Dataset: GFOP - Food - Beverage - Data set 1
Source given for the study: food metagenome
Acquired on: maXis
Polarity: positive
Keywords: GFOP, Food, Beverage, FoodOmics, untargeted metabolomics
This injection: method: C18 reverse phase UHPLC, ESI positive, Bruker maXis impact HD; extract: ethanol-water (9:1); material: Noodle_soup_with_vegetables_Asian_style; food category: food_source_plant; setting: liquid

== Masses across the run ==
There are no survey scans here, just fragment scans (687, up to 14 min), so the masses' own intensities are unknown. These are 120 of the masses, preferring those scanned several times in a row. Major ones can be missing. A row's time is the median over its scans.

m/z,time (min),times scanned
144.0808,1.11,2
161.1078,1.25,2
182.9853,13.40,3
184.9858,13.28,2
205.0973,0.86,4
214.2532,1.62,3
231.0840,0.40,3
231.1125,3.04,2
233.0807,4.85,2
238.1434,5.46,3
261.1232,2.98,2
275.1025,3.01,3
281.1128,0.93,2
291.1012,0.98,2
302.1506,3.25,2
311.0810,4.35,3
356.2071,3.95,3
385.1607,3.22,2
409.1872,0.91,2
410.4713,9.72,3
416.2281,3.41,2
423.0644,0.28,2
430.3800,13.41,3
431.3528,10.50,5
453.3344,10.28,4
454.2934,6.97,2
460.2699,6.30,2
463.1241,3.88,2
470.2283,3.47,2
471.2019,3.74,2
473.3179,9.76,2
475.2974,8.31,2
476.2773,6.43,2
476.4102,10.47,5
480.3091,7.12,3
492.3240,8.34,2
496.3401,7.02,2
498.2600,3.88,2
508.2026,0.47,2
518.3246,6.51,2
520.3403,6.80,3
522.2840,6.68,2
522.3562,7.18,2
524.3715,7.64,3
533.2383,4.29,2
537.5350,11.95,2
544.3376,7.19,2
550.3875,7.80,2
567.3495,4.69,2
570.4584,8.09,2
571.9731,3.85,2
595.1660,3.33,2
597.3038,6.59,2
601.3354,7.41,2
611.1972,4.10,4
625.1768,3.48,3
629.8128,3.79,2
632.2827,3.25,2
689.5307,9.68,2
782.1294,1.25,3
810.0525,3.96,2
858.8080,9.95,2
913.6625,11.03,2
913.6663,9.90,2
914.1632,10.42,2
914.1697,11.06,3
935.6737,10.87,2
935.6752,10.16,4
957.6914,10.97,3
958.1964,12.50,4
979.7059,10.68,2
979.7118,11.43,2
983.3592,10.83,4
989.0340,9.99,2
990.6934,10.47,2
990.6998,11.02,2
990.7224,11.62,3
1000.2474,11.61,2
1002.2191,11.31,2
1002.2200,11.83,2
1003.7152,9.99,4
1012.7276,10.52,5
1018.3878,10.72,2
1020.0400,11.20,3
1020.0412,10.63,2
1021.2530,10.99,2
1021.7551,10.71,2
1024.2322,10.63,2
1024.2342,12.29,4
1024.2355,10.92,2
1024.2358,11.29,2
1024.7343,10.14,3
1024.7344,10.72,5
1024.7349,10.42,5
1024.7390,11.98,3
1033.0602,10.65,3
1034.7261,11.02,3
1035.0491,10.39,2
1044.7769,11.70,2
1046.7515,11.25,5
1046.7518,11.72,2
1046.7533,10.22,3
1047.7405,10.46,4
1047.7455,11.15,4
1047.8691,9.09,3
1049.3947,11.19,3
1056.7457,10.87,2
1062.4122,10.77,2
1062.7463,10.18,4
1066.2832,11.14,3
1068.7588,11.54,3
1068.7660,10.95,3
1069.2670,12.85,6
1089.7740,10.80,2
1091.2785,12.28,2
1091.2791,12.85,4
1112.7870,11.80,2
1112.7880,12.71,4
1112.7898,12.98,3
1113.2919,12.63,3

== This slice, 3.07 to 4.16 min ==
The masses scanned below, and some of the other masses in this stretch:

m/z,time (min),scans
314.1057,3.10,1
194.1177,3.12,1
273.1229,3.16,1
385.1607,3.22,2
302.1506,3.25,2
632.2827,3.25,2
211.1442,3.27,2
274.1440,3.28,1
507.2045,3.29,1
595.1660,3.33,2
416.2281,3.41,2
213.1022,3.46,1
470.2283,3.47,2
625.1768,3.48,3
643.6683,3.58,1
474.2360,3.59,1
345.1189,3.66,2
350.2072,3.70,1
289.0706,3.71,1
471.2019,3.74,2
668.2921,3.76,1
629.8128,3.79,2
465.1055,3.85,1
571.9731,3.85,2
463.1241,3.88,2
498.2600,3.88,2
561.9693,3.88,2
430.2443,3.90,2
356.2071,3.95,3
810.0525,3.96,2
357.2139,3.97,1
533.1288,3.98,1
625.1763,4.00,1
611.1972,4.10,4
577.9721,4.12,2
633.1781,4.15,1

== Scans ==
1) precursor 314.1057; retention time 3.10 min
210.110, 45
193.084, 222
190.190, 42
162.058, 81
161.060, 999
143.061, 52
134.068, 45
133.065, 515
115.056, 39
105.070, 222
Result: Composition C14H20NO5S+; not identified further.
Peak assignments: 105.070: C8H9+; 133.065: C9H9O+; 161.060: C10H9O2+; 162.058: C6H12NO2S+

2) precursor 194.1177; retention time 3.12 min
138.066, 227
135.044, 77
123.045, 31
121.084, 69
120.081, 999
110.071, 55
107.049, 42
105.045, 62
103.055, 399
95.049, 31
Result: Tentatively Ethyl L-phenylalanate, CCOC(=O)C(N)Cc1ccccc1 (C11H15NO2, [M+H]+).
Candidates for C11H15NO2 [M+H]+, with the chance of each: Ethyl L-phenylalanate, CCOC(=O)C(N)Cc1ccccc1 0.62; something else 0.38
Peak assignments: 103.055: C8H7+; 107.049: C7H7O+; 120.081: C8H10N+; 135.044: C8H7O2+

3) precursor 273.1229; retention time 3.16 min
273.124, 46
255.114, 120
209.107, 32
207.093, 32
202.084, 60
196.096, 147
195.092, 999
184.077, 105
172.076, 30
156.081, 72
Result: Tentatively 4-(9H-Pyrido[3,4-b]indol-1-yl)-1,2,4-butanetriol, OCC(O)CC(O)c1nccc2c1[nH]c1ccccc12 (C15H16N2O3, [M+H]+). Class: Harmala alkaloids.
Candidates for C15H16N2O3 [M+H]+, with the chance of each: 4-(9H-Pyrido[3,4-b]indol-1-yl)-1,2,4-butanetriol, OCC(O)CC(O)c1nccc2c1[nH]c1ccccc12 0.53; Cc1cnc(C(O)C(O)CO)c2[nH]c3ccccc3c12 (in silico) 0.03; something else 0.44
Peak assignments: 156.081: C11H10N+; 184.077: C12H10NO+; 195.092: C13H11N2+; 255.114: C15H15N2O2+; 273.124: precursor

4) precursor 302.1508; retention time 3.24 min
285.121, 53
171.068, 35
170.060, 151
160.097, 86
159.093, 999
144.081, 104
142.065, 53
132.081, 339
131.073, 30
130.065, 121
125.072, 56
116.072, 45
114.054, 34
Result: [M+H]+ of C16H19N3O3; probably trp-pro, NC(Cc1c[nH]c2ccccc12)C(=O)N1CCCC1C(=O)O or a near isomer. Class: Carboxylic acids and derivatives.
Peak assignments: 116.072: C5H10NO2+; 130.065: C9H8N+; 132.081: C9H10N+; 142.065: C10H8N+; 144.081: C10H10N+; 159.093: C10H11N2+; 170.060: C11H8NO+

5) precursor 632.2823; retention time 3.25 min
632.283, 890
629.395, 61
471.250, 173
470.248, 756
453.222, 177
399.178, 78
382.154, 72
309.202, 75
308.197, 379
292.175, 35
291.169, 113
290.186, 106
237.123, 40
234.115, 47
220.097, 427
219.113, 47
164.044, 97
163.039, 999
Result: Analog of Di-caffeoyl-spermidine (O=C(C=Cc1ccc(O)c(O)c1)NCCCCNCCCNC(=O)C=Cc1ccc(O)c(O)c1); mass difference +162.0528, +C6H10O5. Formula C31H41N3O11, [M+H]+. Treat the relationship as a lead only.
Peak assignments: 163.039: C9H7O3+; 220.097: C12H14NO3+; 308.197: C16H26N3O3+; 632.283: precursor

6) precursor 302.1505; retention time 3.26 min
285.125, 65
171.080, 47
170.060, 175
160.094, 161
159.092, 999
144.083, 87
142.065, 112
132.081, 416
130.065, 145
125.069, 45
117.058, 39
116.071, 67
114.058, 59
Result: [M+H]+ of C16H19N3O3; probably trp-pro, NC(Cc1c[nH]c2ccccc12)C(=O)N1CCCC1C(=O)O or a near isomer. Class: Carboxylic acids and derivatives.
Peak assignments: 116.071: C5H10NO2+; 130.065: C9H8N+; 132.081: C9H10N+; 142.065: C10H8N+; 159.092: C10H11N2+; 170.060: C11H8NO+; 171.080: C12H11O+; 285.125: C16H17N2O3+

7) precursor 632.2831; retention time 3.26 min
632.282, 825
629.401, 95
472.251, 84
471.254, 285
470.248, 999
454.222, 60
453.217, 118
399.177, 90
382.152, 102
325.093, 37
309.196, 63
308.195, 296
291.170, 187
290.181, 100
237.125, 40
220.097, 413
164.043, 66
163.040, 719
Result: C31H42N3O11+; most likely C31H41N3O11 as [M+H]+. No structure assigned.
Candidates for C31H41N3O11 [M+H]+, with the chance of each: O=C(C=Cc1ccc(O)c(O)c1)NCCCCNCCCNC(=O)C=Cc1ccc(O)c(OC2OC(CO)C(O)C(O)C2O)c1 (in silico) 0.12; NCCCCNCCCNC(=O)C=Cc1ccc(O)c(OC2OC(COC(=O)C=Cc3ccc(O)c(O)c3)C(O)C(O)C2O)c1 (in silico) 0.04; O=C(C=Cc1ccc(O)c(OC2OC(CO)C(O)C(O)C2O)c1)NCCCCNCCCNC(=O)C=Cc1ccc(O)c(O)c1 (in silico) 0.03; something else 0.81
Peak assignments: 163.040: C9H7O3+; 220.097: C12H14NO3+; 382.152: C18H24NO8+; 399.177: C18H27N2O8+; 453.217: C29H29N2O3+; 454.222: C26H32NO6+; 632.282: precursor

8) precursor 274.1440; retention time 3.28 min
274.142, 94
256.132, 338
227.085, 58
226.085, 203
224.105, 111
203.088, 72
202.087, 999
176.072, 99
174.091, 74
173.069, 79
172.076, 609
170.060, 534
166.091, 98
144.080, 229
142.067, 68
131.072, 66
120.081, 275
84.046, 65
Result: C16H20NO3+; most likely C16H19NO3 as [M+H]+. No structure assigned. Class: Quinolines and derivatives.
Candidates, with the chance of each: COc1c(CC2OC2(C)C)c(=O)n(C)c2ccccc12 as [M+H]+ 0.14; Edulinine, COc1c(CC(O)C(C)(C)O)c(=O)n(C)c2ccccc12 as [M+H-H2O]+ 0.11; Orijanone, COc1c(CC(=O)C(C)C)c(=O)n(C)c2ccccc12 as [M+H]+ 0.11; COc1c2c(nc3c(C)cccc13)OC(C(C)(C)O)C2 as [M+H]+ (in silico) 0.06; something else 0.58
Peak assignments: 120.081: C8H10N+; 170.060: C11H8NO+; 172.076: C11H10NO+; 174.091: C11H12NO+; 176.072: C10H10NO2+; 202.087: C12H12NO2+; 274.142: precursor

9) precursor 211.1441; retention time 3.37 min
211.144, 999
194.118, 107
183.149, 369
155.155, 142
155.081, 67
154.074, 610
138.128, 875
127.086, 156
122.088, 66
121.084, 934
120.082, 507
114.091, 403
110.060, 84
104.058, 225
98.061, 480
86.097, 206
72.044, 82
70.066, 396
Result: Composition C11H19N2O2+; not identified further.
Peak assignments: 70.066: C4H8N+; 72.044: C3H6NO+; 86.097: C5H12N+; 98.061: C5H8NO+; 110.060: C6H8NO+; 114.091: C6H12NO+; 120.082: C8H10N+; 138.128: C9H16N+; 154.074: C7H10N2O2+•; 155.155: C9H19N2+; 194.118: C11H16NO2+; 211.144: precursor

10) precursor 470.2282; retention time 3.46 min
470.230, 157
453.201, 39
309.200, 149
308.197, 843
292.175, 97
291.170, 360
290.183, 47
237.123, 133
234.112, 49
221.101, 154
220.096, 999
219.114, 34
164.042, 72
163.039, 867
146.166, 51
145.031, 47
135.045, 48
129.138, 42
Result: Composition C25H32N3O6+; not identified further.
Peak assignments: 129.138: C7H17N2+; 135.045: C8H7O2+; 146.166: C7H20N3+; 163.039: C9H7O3+; 234.112: C13H16NO3+; 237.123: C12H17N2O3+; 291.170: C16H23N2O3+; 308.197: C16H26N3O3+; 470.230: precursor

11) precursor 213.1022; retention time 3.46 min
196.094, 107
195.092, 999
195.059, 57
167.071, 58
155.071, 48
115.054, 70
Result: C13H13N2O+; most likely C13H12N2O as [M+H]+. No structure assigned.
Candidates for C13H12N2O [M+H]+, with the chance of each: Cordysinin C, CC(O)c1nccc2c1[nH]c1ccccc12 0.14; 2-(1H-perimidin-2-yl)ethanol, OCCC1=Nc2cccc3cccc(c23)N1 0.04; 2-(9H-beta-Carbolin-1-yl)ethanol, OCCc1nccc2c1[nH]c1ccccc12 0.04; something else 0.78
Peak assignments: 115.054: C9H7+; 195.092: C13H11N2+

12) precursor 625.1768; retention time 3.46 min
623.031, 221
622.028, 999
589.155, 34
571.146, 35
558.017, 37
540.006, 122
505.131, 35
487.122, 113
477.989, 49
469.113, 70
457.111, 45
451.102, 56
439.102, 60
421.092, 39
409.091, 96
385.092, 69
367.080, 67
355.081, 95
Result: Composition C28H33O16+; not identified further. Some main peaks are unassigned, so the spectrum may be mixed.

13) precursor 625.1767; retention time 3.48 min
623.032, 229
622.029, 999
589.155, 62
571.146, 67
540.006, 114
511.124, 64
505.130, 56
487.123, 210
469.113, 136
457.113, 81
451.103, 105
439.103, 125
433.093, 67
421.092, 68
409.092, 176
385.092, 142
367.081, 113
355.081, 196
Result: Composition C28H33O16+; not identified further. Some main peaks are unassigned, so the spectrum may be mixed.

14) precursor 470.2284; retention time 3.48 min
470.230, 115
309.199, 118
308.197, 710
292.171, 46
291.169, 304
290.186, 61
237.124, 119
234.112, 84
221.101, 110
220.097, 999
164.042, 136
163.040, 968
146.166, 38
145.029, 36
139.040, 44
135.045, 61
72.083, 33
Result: [M+H]+ of C25H31N3O6; a weak lead is NCCCN(CCCCNC(=O)C=Cc1ccc(O)c(O)c1)C(=O)C=Cc1ccc(O)c(O)c1 or something close to it.
Peak assignments: 135.045: C8H7O2+; 139.040: C7H7O3+; 163.040: C9H7O3+; 220.097: C12H14NO3+; 234.112: C13H16NO3+; 237.124: C12H17N2O3+; 290.186: C16H24N3O2+; 308.197: C16H26N3O3+; 470.230: precursor

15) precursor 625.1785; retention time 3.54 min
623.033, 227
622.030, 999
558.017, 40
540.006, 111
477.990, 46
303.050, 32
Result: Composition C28H33O16+; not identified further. Some main peaks are unassigned, so the spectrum may be mixed.

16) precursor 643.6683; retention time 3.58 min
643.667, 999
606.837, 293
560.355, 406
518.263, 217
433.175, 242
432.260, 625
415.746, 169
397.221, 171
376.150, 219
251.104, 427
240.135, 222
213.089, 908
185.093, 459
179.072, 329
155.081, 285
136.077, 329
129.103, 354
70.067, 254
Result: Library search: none. No confident formula. By mass alone: 129.103 C6H13N2O+.

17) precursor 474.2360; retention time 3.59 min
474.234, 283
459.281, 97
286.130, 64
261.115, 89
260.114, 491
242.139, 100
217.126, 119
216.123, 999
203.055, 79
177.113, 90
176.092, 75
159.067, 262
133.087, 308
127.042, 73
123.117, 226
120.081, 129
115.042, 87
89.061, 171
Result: Ion formula probably C22H36NO10+.
Peak assignments: 120.081: C8H10N+; 123.117: C9H15+; 133.087: C6H13O3+; 176.092: C7H14NO4+; 177.113: C8H17O4+; 203.055: C8H11O6+; 216.123: C10H18NO4+; 242.139: C12H20NO4+; 260.114: C11H18NO6+; 286.130: C13H20NO6+; 474.234: precursor

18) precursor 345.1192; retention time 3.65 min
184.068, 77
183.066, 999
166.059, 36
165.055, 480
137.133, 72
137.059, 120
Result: [M+H]+ of C15H20O9; a weak lead is Annphenone, COc1cc(OC2OC(CO)C(O)C(O)C2O)cc(O)c1C(C)=O or something close to it. Class: Organooxygen compounds.
Candidates for C15H20O9 [M+H]+, with the chance of each: Annphenone, COc1cc(OC2OC(CO)C(O)C(O)C2O)cc(O)c1C(C)=O 0.16; pleoside, COc1cc(O)c(C(C)=O)c(OC2OC(CO)C(O)C(O)C2O)c1 0.10; something else 0.74
Peak assignments: 137.059: C8H9O2+; 137.133: C10H17+; 165.055: C9H9O3+; 183.066: C9H11O4+

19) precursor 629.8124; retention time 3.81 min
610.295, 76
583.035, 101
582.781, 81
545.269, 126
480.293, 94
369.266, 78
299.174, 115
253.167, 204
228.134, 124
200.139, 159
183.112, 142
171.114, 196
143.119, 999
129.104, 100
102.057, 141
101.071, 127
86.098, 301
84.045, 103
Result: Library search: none. No confident formula. By mass alone: 143.119 C7H15N2O+, 101.071 C4H9N2O+, 84.045 C4H6NO+.

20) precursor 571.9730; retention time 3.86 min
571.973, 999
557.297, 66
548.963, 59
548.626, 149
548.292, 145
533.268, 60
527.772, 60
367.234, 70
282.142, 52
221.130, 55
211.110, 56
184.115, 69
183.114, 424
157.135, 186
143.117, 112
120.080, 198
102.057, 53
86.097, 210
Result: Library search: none. No confident formula. By mass alone: 157.135 C8H17N2O+, 86.097 C5H12N+.

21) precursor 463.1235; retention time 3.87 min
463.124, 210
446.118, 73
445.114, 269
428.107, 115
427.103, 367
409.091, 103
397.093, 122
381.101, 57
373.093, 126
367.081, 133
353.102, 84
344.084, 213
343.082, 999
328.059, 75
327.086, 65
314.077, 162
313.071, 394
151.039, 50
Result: Tentative: Scoparin (C22H22O11, [M+H]+), COc1cc(-c2cc(=O)c3c(O)cc(O)c(C4OC(CO)C(O)C(O)C4O)c3o2)ccc1O, or a close isomer. Alternative with the same formula: Isoscoparin (COc1cc(-c2cc(=O)c3c(O)c(C4OC(CO)C(O)C(O)C4O)c(O)cc3o2)ccc1O). Belongs to Phenylpropanoids and polyketides > Flavonoids.
Peak assignments: 313.071: C17H13O6+; 343.082: C18H15O7+; 353.102: C20H17O6+; 367.081: C20H15O7+; 373.093: C19H17O8+; 397.093: C21H17O8+; 409.091: C22H17O8+; 427.103: C22H19O9+; 445.114: C22H21O10+; 463.124: precursor

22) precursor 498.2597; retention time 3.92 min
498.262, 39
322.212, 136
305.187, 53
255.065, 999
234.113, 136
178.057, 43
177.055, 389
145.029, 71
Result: C27H36N3O6+; most likely C27H35N3O6 as [M+H]+. No structure assigned.
Candidates for C27H35N3O6 [M+H]+, with the chance of each: Di-feruloyl-spermidine, COc1cc(C=CC(=O)NCCCCNCCCNC(=O)C=Cc2ccc(O)c(OC)c2)ccc1O 0.18; COc1cc(C=CC(=O)NCCCN(CCCCN)C(=O)C=Cc2ccc(O)c(OC)c2)ccc1O 0.12; COc1cc(C=CC(=O)NCCCCN(CCCN)C(=O)C=Cc2ccc(O)c(OC)c2)ccc1O 0.05; something else 0.65
Peak assignments: 145.029: C9H5O2+; 177.055: C10H9O3+; 234.113: C13H16NO3+; 255.065: C15H11O4+; 305.187: C17H25N2O3+; 322.212: C17H28N3O3+; 498.262: precursor

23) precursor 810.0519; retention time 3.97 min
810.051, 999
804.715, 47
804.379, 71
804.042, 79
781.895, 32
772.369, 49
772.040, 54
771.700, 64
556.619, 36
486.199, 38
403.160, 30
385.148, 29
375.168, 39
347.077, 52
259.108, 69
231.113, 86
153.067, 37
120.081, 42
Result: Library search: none. No confident formula. By mass alone: 153.067 C7H9N2O2+, 120.081 C8H10N+.

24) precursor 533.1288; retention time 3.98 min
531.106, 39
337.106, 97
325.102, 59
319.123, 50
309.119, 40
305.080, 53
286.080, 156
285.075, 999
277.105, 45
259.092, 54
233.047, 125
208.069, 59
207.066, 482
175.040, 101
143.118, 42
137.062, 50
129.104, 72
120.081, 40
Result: Composition C25H25O13+; not identified further.

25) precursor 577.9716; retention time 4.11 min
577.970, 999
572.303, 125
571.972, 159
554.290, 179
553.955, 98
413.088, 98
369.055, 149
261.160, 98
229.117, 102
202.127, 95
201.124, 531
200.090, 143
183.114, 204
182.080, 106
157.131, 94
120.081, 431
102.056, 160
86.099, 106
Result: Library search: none. No confident formula. By mass alone: 120.081 C8H10N+, 102.056 C4H8NO2+.

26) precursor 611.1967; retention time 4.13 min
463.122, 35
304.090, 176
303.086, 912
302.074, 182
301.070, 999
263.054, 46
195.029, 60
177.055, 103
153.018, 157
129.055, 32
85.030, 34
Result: C28H34O15, [M+H]+: Hesperidin or an isomer (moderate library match). COc1ccc(C2CC(=O)c3c(O)cc(OC4OC(COC5OC(C)C(O)C(O)C5O)C(O)C(O)C4O)cc3O2)cc1O Ambiguous: Neohesperidin (COc1ccc(C2CC(=O)c3c(O)cc(OC4OC(CO)C(O)C(O)C4OC4OC(C)C(O)C(O)C4O)cc3O2)cc1O) fits too.
Peak assignments: 129.055: C6H9O3+; 153.018: C7H5O4+; 177.055: C10H9O3+; 195.029: C9H7O5+; 301.070: C16H13O6+; 303.086: C16H15O6+

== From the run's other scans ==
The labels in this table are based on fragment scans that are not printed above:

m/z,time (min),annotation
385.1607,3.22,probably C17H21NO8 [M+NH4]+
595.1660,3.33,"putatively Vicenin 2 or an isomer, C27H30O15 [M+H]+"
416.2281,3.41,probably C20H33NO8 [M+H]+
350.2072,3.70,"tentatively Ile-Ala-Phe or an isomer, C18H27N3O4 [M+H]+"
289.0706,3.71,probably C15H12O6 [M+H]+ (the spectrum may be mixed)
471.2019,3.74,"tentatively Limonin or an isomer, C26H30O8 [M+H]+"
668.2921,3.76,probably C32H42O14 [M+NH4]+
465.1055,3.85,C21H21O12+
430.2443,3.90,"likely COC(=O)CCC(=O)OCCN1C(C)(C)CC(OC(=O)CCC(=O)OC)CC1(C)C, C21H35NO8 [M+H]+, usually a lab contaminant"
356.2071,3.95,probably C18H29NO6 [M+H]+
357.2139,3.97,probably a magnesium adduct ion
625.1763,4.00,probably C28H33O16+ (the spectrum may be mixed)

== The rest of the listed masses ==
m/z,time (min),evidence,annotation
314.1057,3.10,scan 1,C14H20NO5S+
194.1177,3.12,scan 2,"tentatively Ethyl L-phenylalanate, C11H15NO2 [M+H]+"
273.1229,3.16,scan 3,"tentatively 4-(9H-Pyrido[3,4-b]indol-1-yl)-1,2,4-butanetriol, C15H16N2O3 [M+H]+"
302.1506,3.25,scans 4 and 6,"likely trp-pro or an isomer, C16H19N3O3 [M+H]+"
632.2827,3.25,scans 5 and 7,probably C31H41N3O11 [M+H]+
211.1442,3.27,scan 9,C11H19N2O2+
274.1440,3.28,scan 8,probably C16H19NO3 [M+H]+
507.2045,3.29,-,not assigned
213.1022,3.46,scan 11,probably C13H12N2O [M+H]+
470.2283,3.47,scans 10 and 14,"tentatively NCCCN(CCCCNC(=O)C=Cc1ccc(O)c(O)c1)C(=O)C=Cc1ccc(O)c(O)c1 or an isomer, C25H31N3O6 [M+H]+"
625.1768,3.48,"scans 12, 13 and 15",probably C28H33O16+ (the spectrum may be mixed)
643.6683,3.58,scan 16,not assigned
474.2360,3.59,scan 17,tentatively C22H36NO10+
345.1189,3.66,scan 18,"tentatively Annphenone or an isomer, C15H20O9 [M+H]+"
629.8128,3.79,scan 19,not assigned
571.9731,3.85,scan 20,not assigned
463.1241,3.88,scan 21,"tentatively Scoparin or an isomer, C22H22O11 [M+H]+"
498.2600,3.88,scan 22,probably C27H35N3O6 [M+H]+
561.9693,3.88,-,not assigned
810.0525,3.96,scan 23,not assigned
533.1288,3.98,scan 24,probably C25H25O13+
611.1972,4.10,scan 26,"tentatively Hesperidin or an isomer, C28H34O15 [M+H]+"
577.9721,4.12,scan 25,not assigned
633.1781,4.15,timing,probably [M+Na]+ of the molecule that gives 611.1972 (tentatively Hesperidin or an isomer)

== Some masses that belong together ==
- At 4.10 min, 2 masses probably come from one molecule, tentatively Hesperidin or an isomer (C28H34O15): 611.1972 [M+H]+ and 633.1781 [M+Na]+.